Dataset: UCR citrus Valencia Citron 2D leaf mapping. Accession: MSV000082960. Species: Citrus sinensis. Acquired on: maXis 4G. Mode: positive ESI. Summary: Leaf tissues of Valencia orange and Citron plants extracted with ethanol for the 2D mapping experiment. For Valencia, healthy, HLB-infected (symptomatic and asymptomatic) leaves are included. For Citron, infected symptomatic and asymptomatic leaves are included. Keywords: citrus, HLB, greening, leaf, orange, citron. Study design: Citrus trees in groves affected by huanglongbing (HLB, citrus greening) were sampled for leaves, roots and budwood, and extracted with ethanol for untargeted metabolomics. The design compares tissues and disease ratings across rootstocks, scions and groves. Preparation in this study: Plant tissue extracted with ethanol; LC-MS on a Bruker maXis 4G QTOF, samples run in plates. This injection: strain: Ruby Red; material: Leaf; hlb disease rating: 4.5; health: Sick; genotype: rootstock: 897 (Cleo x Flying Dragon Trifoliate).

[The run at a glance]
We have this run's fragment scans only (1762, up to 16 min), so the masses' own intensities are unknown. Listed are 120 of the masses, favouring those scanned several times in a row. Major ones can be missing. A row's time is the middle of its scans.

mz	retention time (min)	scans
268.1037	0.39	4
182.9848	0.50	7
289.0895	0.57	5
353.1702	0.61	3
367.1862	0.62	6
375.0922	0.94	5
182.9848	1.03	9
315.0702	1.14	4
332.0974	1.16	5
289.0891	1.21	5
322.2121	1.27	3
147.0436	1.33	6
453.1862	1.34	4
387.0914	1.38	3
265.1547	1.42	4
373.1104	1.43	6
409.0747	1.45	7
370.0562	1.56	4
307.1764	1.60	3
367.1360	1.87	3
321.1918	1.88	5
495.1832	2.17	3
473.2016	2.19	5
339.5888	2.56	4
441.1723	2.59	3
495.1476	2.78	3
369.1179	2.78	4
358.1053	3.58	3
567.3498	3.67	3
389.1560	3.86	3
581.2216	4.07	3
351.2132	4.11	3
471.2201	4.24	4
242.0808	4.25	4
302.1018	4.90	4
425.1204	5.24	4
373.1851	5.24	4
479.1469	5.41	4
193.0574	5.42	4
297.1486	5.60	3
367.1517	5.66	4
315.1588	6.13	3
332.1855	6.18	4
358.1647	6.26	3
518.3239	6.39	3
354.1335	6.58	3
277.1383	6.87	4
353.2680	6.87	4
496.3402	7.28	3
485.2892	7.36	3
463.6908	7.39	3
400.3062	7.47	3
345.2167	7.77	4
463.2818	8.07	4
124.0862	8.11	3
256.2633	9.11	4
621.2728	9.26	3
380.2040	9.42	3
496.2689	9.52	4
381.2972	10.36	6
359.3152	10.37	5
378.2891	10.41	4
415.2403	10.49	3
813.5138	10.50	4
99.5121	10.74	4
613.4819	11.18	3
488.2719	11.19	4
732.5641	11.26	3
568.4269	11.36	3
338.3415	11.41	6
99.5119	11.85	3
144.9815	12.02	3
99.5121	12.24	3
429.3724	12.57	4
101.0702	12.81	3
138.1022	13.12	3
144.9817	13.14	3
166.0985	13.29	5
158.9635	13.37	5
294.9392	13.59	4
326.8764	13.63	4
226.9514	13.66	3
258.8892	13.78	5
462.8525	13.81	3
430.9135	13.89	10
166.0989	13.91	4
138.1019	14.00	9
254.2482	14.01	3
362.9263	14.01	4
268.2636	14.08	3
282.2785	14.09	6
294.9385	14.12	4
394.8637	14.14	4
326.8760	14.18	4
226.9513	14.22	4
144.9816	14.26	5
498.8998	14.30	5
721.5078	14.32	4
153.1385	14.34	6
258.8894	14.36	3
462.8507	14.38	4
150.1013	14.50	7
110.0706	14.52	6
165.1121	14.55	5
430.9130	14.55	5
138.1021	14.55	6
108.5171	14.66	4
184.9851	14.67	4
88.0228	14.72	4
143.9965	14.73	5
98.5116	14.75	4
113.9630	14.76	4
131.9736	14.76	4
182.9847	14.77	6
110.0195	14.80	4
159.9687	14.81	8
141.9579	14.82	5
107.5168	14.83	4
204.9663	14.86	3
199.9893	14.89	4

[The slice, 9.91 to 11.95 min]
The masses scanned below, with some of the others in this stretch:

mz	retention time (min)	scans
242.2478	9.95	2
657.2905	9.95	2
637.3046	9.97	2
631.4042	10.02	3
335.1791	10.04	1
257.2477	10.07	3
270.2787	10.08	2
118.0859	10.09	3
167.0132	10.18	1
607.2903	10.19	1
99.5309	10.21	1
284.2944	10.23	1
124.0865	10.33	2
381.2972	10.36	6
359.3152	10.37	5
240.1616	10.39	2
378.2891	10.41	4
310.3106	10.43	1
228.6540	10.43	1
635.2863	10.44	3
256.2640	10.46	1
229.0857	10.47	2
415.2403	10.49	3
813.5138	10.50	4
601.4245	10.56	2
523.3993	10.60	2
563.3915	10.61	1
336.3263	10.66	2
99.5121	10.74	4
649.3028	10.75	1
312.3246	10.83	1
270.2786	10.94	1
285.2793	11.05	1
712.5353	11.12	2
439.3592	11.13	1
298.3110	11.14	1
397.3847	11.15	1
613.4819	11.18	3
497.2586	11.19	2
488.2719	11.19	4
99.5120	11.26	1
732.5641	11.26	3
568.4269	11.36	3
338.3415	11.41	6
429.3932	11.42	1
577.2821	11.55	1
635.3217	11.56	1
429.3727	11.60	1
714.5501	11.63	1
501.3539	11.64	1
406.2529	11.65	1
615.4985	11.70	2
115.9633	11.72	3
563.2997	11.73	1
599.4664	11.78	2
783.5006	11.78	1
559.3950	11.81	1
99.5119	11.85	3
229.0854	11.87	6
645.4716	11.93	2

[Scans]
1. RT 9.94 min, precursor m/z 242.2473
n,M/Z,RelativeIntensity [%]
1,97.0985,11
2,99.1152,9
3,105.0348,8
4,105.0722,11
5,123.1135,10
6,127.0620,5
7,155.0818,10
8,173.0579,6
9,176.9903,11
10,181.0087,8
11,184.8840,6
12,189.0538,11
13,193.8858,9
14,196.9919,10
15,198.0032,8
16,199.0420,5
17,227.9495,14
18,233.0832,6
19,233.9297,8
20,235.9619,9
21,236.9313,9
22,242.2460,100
Tentative composition C15H32NO+. A better scan would help confirm this.

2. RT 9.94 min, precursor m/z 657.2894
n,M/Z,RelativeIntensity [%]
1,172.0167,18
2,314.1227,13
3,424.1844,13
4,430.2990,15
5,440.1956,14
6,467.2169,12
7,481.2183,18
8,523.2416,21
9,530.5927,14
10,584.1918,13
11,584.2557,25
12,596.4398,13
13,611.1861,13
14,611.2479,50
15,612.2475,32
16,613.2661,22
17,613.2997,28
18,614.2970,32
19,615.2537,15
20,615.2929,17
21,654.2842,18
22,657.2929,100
Precursor loses CO2 to 613.2997, C2H6O to 611.2479. No confident formula. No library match.

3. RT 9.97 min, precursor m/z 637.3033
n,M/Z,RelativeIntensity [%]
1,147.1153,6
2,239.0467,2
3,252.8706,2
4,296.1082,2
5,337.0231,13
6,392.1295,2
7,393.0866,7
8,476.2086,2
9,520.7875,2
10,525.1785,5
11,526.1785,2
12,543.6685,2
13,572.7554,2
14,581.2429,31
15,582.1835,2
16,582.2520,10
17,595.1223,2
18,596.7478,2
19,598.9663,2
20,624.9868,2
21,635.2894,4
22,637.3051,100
Tentative composition C23H46N6NaO13+. A better scan would help confirm this. Estimated probability 0.72.
Annotated peaks: 637.3051 = C23H46N6NaO13+ (precursor) | 581.2429 = C19H38N6NaO13+ loss of C4H8 | 525.1785 = C15H30N6NaO13+

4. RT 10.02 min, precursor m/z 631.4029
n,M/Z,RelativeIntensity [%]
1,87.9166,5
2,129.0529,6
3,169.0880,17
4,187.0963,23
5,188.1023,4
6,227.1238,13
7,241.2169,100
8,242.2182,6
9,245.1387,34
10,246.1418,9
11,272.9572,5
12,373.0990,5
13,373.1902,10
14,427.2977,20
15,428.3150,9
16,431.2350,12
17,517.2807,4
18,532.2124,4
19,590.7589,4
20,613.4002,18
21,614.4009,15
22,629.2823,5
Ion C33H59O11+, likely [M+H]+ of C33H58O11; structure open. Another ion of the same compound would help confirm this. Estimated probability 0.78.
Annotated peaks: 245.1387 = C12H21O5+ | 241.2169 = C15H29O2+ | 187.0963 = C9H15O4+

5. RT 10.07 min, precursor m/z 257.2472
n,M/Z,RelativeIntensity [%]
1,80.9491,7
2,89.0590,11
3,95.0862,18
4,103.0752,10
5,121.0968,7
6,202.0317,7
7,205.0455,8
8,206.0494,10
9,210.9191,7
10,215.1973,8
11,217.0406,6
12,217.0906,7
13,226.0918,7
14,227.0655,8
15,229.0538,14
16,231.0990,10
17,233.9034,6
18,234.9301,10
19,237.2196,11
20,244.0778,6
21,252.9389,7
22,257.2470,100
Tentative composition C16H33O2+.

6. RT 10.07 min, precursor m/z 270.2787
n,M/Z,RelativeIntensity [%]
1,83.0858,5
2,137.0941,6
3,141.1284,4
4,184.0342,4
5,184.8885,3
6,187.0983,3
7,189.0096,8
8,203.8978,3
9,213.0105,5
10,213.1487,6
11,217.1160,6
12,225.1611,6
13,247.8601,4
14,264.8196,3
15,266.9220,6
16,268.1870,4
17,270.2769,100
Tentative composition C17H36NO+. A better scan would help confirm this.

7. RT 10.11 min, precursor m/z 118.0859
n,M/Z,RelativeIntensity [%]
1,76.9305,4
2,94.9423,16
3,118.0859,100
Composition C5H12NO2+; not identified further. A better scan would help confirm this.

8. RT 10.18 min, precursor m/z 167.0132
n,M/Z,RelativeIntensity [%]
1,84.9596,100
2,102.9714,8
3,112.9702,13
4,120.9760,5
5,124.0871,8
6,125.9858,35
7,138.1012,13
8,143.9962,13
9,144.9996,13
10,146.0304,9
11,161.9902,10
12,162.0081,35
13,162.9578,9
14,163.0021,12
Likely manganese adduct ion: MnC6H10NO+. Estimated probability 0.63.

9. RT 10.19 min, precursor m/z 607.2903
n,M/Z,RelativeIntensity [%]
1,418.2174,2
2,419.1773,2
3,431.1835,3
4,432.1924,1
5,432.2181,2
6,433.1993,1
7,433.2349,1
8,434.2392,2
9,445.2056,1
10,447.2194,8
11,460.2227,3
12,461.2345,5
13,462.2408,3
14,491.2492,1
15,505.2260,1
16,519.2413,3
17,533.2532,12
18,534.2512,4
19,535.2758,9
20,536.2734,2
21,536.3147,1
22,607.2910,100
Ion C36H39N4O5+, likely [M+H]+ of C36H38N4O5; structure open. Estimated probability 0.78. Likely class: Tetrapyrroles and derivatives.
Annotated peaks: 607.2910 = C36H39N4O5+ (precursor) | 533.2532 = C33H33N4O3+ loss of C3H6O2 | 519.2413 = C32H31N4O3+ loss of C4H8O2 | 505.2260 = C31H29N4O3+ | 491.2492 = C29H35N2O5+ | 461.2345 = C30H29N4O+ | 445.2056 = C29H25N4O+ | 432.2181 = C27H30NO4+ | 418.2174 = C30H28NO+

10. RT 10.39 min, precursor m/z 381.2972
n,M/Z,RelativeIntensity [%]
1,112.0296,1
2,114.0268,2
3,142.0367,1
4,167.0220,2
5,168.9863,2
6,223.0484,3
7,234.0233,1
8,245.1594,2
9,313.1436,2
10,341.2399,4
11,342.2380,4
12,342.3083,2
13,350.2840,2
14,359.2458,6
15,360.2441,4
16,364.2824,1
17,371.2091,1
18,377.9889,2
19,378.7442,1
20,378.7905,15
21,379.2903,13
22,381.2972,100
Composition C21H42NaO4+; not identified further. Another ion of the same compound would help confirm this.

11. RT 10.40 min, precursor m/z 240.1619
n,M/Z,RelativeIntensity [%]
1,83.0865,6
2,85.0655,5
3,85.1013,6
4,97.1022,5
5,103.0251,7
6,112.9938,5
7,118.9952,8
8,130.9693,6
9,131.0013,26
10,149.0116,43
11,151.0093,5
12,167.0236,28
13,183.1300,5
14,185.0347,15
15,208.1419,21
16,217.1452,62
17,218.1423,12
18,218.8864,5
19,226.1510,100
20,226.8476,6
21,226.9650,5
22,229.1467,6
Fragments with one fitting formula: 83.0865 C6H11+. No confident formula. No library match.

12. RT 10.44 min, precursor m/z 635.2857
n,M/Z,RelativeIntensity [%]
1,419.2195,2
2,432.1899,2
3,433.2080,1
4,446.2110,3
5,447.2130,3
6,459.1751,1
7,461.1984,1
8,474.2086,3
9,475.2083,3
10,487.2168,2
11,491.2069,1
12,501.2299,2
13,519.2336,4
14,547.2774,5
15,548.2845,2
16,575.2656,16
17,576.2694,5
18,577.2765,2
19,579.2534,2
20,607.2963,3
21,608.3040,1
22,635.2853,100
Ion C37H39N4O6+, likely [M+H]+ of C37H38N4O6; structure open. Estimated probability 0.91. Likely class: Tetrapyrroles and derivatives.
Annotated peaks: 635.2853 = C37H39N4O6+ (precursor) | 607.2963 = C36H39N4O5+ loss of CO | 579.2534 = C35H35N2O6+ loss of C2H4N2 | 577.2765 = C35H37N4O4+ loss of C2H2O2 | 575.2656 = C35H35N4O4+ loss of C2H4O2 | 459.1751 = C35H23O+ | 432.1899 = C25H26N3O4+

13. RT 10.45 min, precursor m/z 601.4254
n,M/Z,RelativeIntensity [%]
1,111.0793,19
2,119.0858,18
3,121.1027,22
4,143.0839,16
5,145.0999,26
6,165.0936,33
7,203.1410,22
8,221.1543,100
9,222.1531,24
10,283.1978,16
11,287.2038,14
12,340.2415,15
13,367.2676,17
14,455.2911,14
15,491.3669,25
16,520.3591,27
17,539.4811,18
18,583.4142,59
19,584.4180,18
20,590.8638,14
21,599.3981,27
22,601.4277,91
Tentative composition C40H57O4+.

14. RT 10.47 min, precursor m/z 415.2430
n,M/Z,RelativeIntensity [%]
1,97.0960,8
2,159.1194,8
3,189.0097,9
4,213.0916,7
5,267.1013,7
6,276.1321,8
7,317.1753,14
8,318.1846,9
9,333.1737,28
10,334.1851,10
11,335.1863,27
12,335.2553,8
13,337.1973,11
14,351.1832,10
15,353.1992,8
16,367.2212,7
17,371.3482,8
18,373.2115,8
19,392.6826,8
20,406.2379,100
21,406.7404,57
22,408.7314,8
Precursor loses C6H6 to 337.1973. No confident formula. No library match.

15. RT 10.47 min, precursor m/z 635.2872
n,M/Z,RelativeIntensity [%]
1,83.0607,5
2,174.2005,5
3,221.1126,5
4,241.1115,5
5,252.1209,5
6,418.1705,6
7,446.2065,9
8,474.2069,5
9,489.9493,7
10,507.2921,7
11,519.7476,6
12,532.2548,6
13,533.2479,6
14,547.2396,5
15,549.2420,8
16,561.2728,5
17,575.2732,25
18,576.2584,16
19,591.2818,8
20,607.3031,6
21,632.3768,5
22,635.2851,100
Ion C37H39N4O6+, likely [M+H]+ of C37H38N4O6; structure open. Estimated probability 0.87. Likely class: Tetrapyrroles and derivatives. A better scan would help confirm this.
Annotated peaks: 635.2851 = C37H39N4O6+ (precursor) | 533.2479 = C34H33N2O4+ | 507.2921 = C35H39O3+ | 474.2069 = C32H28NO3+ | 446.2065 = C26H28N3O4+ | 221.1126 = C8H17N2O5+ | 83.0607 = C4H7N2+

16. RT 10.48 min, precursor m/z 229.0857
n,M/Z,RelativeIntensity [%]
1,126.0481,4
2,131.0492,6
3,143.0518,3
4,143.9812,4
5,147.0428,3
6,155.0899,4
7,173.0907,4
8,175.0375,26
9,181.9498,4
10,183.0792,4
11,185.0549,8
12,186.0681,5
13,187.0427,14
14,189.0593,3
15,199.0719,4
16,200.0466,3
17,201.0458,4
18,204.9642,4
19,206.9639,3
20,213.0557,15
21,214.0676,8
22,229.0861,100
Composition C14H13O3+; not identified further. A better scan would help confirm this.

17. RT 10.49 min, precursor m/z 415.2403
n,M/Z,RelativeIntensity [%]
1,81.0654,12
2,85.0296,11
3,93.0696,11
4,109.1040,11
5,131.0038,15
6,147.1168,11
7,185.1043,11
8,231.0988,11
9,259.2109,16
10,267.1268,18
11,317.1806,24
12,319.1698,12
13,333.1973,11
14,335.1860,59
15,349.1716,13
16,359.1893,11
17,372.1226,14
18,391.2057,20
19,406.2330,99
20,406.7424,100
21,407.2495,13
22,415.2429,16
Fragments with one fitting formula: 147.1168 C11H15+, 85.0296 C4H5O2+. No confident formula. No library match.

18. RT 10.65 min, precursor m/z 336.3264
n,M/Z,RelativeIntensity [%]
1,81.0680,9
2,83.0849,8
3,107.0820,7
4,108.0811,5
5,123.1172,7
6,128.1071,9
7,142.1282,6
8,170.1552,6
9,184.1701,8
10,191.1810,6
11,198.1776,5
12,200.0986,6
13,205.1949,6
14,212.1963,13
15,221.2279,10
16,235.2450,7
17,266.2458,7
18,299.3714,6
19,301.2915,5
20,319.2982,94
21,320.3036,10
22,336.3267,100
Tentative composition C22H42NO+. Estimated probability 0.63.
Annotated peaks: 336.3267 = C22H42NO+ (precursor) | 319.2982 = C22H39O+ loss of NH3 | 301.2915 = C22H37+ loss of H2O + NH3 | 266.2458 = C17H32NO+ loss of C5H10 | 221.2279 = C16H29+ | 205.1949 = C15H25+ | 191.1810 = C14H23+ | 184.1701 = C11H22NO+ | 170.1552 = C10H20NO+ | 128.1071 = C7H14NO+ | 123.1172 = C9H15+ | 108.0811 = C7H10N+ | 83.0849 = C6H11+

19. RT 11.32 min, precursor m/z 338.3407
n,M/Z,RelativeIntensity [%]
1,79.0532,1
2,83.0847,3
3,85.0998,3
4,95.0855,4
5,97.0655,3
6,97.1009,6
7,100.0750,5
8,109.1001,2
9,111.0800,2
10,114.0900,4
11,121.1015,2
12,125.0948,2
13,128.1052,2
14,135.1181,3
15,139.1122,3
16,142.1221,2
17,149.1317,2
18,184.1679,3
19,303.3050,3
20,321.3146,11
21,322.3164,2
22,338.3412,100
Ion C22H44NO+, likely [M+H]+ of C22H43NO; structure open. Estimated probability 0.92. Likely class: Fatty Acyls.
Annotated peaks: 338.3412 = C22H44NO+ (precursor) | 321.3146 = C22H41O+ loss of NH3 | 303.3050 = C22H39+ loss of H2O + NH3 | 184.1679 = C11H22NO+ | 149.1317 = C11H17+ | 142.1221 = C8H16NO+ | 139.1122 = C9H15O+ | 135.1181 = C10H15+ | 125.0948 = C8H13O+ | 121.1015 = C9H13+ | 114.0900 = C6H12NO+ | 111.0800 = C7H11O+ | 109.1001 = C8H13+ | 100.0750 = C5H10NO+ | 97.1009 = C7H13+ | 97.0655 = C6H9O+ | 95.0855 = C7H11+ | 85.0998 = C6H13+ | 83.0847 = C6H11+ | 79.0532 = C6H7+

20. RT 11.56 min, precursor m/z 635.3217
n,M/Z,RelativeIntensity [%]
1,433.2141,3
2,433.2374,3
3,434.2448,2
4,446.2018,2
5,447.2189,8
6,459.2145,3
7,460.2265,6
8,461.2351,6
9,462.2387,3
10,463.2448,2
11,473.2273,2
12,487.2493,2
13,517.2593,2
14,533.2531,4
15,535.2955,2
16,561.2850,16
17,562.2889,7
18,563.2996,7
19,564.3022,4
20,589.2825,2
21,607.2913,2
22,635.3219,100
Precursor loses C2H4 to 607.2913, C2H6O to 589.2825. No confident formula. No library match.

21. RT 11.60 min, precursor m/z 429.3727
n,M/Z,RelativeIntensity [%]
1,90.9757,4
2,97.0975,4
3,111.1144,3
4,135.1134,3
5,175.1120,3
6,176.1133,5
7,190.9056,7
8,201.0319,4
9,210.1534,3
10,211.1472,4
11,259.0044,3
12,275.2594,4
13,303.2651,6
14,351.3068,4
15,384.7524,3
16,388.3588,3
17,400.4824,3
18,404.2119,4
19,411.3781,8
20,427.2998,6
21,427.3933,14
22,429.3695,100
Tentative composition C29H49O2+. A better scan would help confirm this.

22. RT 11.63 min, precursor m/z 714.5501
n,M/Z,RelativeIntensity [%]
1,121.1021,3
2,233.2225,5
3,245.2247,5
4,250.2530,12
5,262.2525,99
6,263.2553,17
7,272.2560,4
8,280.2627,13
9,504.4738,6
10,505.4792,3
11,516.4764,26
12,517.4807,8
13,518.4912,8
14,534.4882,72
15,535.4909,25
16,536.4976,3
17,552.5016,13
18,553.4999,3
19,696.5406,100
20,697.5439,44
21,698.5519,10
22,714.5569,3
A weak lead: HexCer 34:2;O3, C40H75NO9, [M+H]+. Estimated probability 0.51.
Annotated peaks: 714.5569 = C40H76NO9+ (precursor) | 696.5406 = C40H74NO8+ loss of H2O | 552.5016 = C34H66NO4+ | 534.4882 = C34H64NO3+ | 518.4912 = C34H64NO2+ | 516.4764 = C34H62NO2+ | 504.4738 = C33H62NO2+ | 280.2627 = C18H34NO+ | 272.2560 = C16H34NO2+ | 262.2525 = C18H32N+ | 250.2530 = C17H32N+ | 245.2247 = C18H29+

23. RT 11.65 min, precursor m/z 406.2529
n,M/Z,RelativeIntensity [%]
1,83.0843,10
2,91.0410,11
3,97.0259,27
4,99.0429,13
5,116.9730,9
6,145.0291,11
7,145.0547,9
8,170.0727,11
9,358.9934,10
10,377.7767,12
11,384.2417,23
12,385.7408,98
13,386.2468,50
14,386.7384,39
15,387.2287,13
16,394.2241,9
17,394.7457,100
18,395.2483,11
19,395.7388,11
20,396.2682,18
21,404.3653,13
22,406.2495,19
Precursor loses HF to 386.2468. Fragments with one fitting formula: 83.0843 C6H11+. No confident formula. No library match.

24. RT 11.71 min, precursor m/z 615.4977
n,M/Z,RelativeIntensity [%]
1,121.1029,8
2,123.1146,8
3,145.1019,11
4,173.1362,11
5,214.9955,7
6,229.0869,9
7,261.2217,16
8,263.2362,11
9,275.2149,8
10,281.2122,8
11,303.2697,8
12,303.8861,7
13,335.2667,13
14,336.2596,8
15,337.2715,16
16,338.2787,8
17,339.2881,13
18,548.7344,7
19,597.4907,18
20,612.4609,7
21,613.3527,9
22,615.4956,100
Tentative composition C39H67O5+.

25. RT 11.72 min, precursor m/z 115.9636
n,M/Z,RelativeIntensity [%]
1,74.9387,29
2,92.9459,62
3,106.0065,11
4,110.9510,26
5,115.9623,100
Likely inorganic or metal-containing ion. Estimated probability 0.80.

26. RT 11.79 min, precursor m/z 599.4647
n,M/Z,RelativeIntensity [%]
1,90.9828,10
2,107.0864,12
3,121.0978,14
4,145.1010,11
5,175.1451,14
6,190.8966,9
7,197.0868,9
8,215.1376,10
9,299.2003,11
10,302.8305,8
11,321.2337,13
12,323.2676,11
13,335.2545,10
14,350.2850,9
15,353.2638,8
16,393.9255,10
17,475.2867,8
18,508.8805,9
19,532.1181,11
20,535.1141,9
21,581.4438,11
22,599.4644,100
Composition C38H63O5+; not identified further. A better scan would help confirm this.

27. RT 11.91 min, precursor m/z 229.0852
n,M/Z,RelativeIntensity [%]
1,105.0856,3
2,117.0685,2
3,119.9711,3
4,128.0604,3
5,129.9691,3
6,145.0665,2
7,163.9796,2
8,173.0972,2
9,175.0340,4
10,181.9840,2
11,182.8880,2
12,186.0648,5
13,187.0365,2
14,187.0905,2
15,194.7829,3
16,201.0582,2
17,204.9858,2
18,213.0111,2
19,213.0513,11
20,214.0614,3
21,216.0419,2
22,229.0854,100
Tentative composition C14H13O3+.

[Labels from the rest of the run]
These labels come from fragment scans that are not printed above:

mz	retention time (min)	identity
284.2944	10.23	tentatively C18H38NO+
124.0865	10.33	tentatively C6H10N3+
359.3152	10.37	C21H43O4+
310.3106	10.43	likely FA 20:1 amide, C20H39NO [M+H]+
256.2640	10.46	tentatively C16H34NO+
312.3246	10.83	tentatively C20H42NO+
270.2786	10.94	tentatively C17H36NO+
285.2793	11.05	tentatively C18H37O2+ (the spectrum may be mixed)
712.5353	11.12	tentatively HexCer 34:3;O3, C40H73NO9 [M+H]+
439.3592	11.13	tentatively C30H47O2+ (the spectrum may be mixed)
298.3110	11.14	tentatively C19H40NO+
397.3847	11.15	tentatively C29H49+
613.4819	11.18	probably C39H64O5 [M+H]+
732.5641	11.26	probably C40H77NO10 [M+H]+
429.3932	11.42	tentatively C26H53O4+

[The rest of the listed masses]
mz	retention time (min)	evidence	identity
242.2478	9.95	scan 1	tentatively C15H32NO+
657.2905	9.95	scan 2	unassigned
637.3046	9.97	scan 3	tentatively C23H46N6NaO13+
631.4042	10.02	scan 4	probably C33H58O11 [M+H]+
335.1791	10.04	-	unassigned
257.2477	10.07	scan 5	tentatively C16H33O2+
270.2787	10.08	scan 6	tentatively C17H36NO+
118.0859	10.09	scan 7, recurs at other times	probably C5H12NO2+ (perhaps background, or a peak's tail)
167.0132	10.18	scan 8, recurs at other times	probably a manganese adduct ion (perhaps background, or a peak's tail)
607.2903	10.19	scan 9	probably C36H38N4O5 [M+H]+
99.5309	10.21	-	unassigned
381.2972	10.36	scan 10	probably C21H42NaO4+
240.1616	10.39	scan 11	unassigned
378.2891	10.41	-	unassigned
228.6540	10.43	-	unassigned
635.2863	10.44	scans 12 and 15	probably C37H38N4O6 [M+H]+
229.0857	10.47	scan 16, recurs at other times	probably C14H13O3+ (perhaps background, or a peak's tail)
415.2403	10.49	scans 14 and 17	unassigned
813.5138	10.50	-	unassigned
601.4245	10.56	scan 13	tentatively C40H57O4+
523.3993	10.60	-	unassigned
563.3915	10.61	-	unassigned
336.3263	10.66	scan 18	tentatively C22H42NO+
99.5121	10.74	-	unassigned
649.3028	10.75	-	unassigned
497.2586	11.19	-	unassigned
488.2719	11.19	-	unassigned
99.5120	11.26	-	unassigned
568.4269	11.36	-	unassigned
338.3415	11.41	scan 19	probably C22H43NO [M+H]+
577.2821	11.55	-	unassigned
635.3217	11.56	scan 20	unassigned
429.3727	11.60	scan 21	tentatively C29H49O2+
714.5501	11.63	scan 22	tentatively HexCer 34:2;O3, C40H75NO9 [M+H]+
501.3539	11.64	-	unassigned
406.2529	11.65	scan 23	unassigned
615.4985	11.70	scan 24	tentatively C39H67O5+
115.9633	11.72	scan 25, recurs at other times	probably an inorganic or metal-containing ion (perhaps background, or a peak's tail)
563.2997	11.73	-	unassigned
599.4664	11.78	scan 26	probably C38H63O5+
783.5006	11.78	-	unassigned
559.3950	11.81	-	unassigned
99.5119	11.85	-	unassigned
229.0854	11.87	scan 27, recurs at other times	tentatively C14H13O3+ (perhaps background, or a peak's tail)
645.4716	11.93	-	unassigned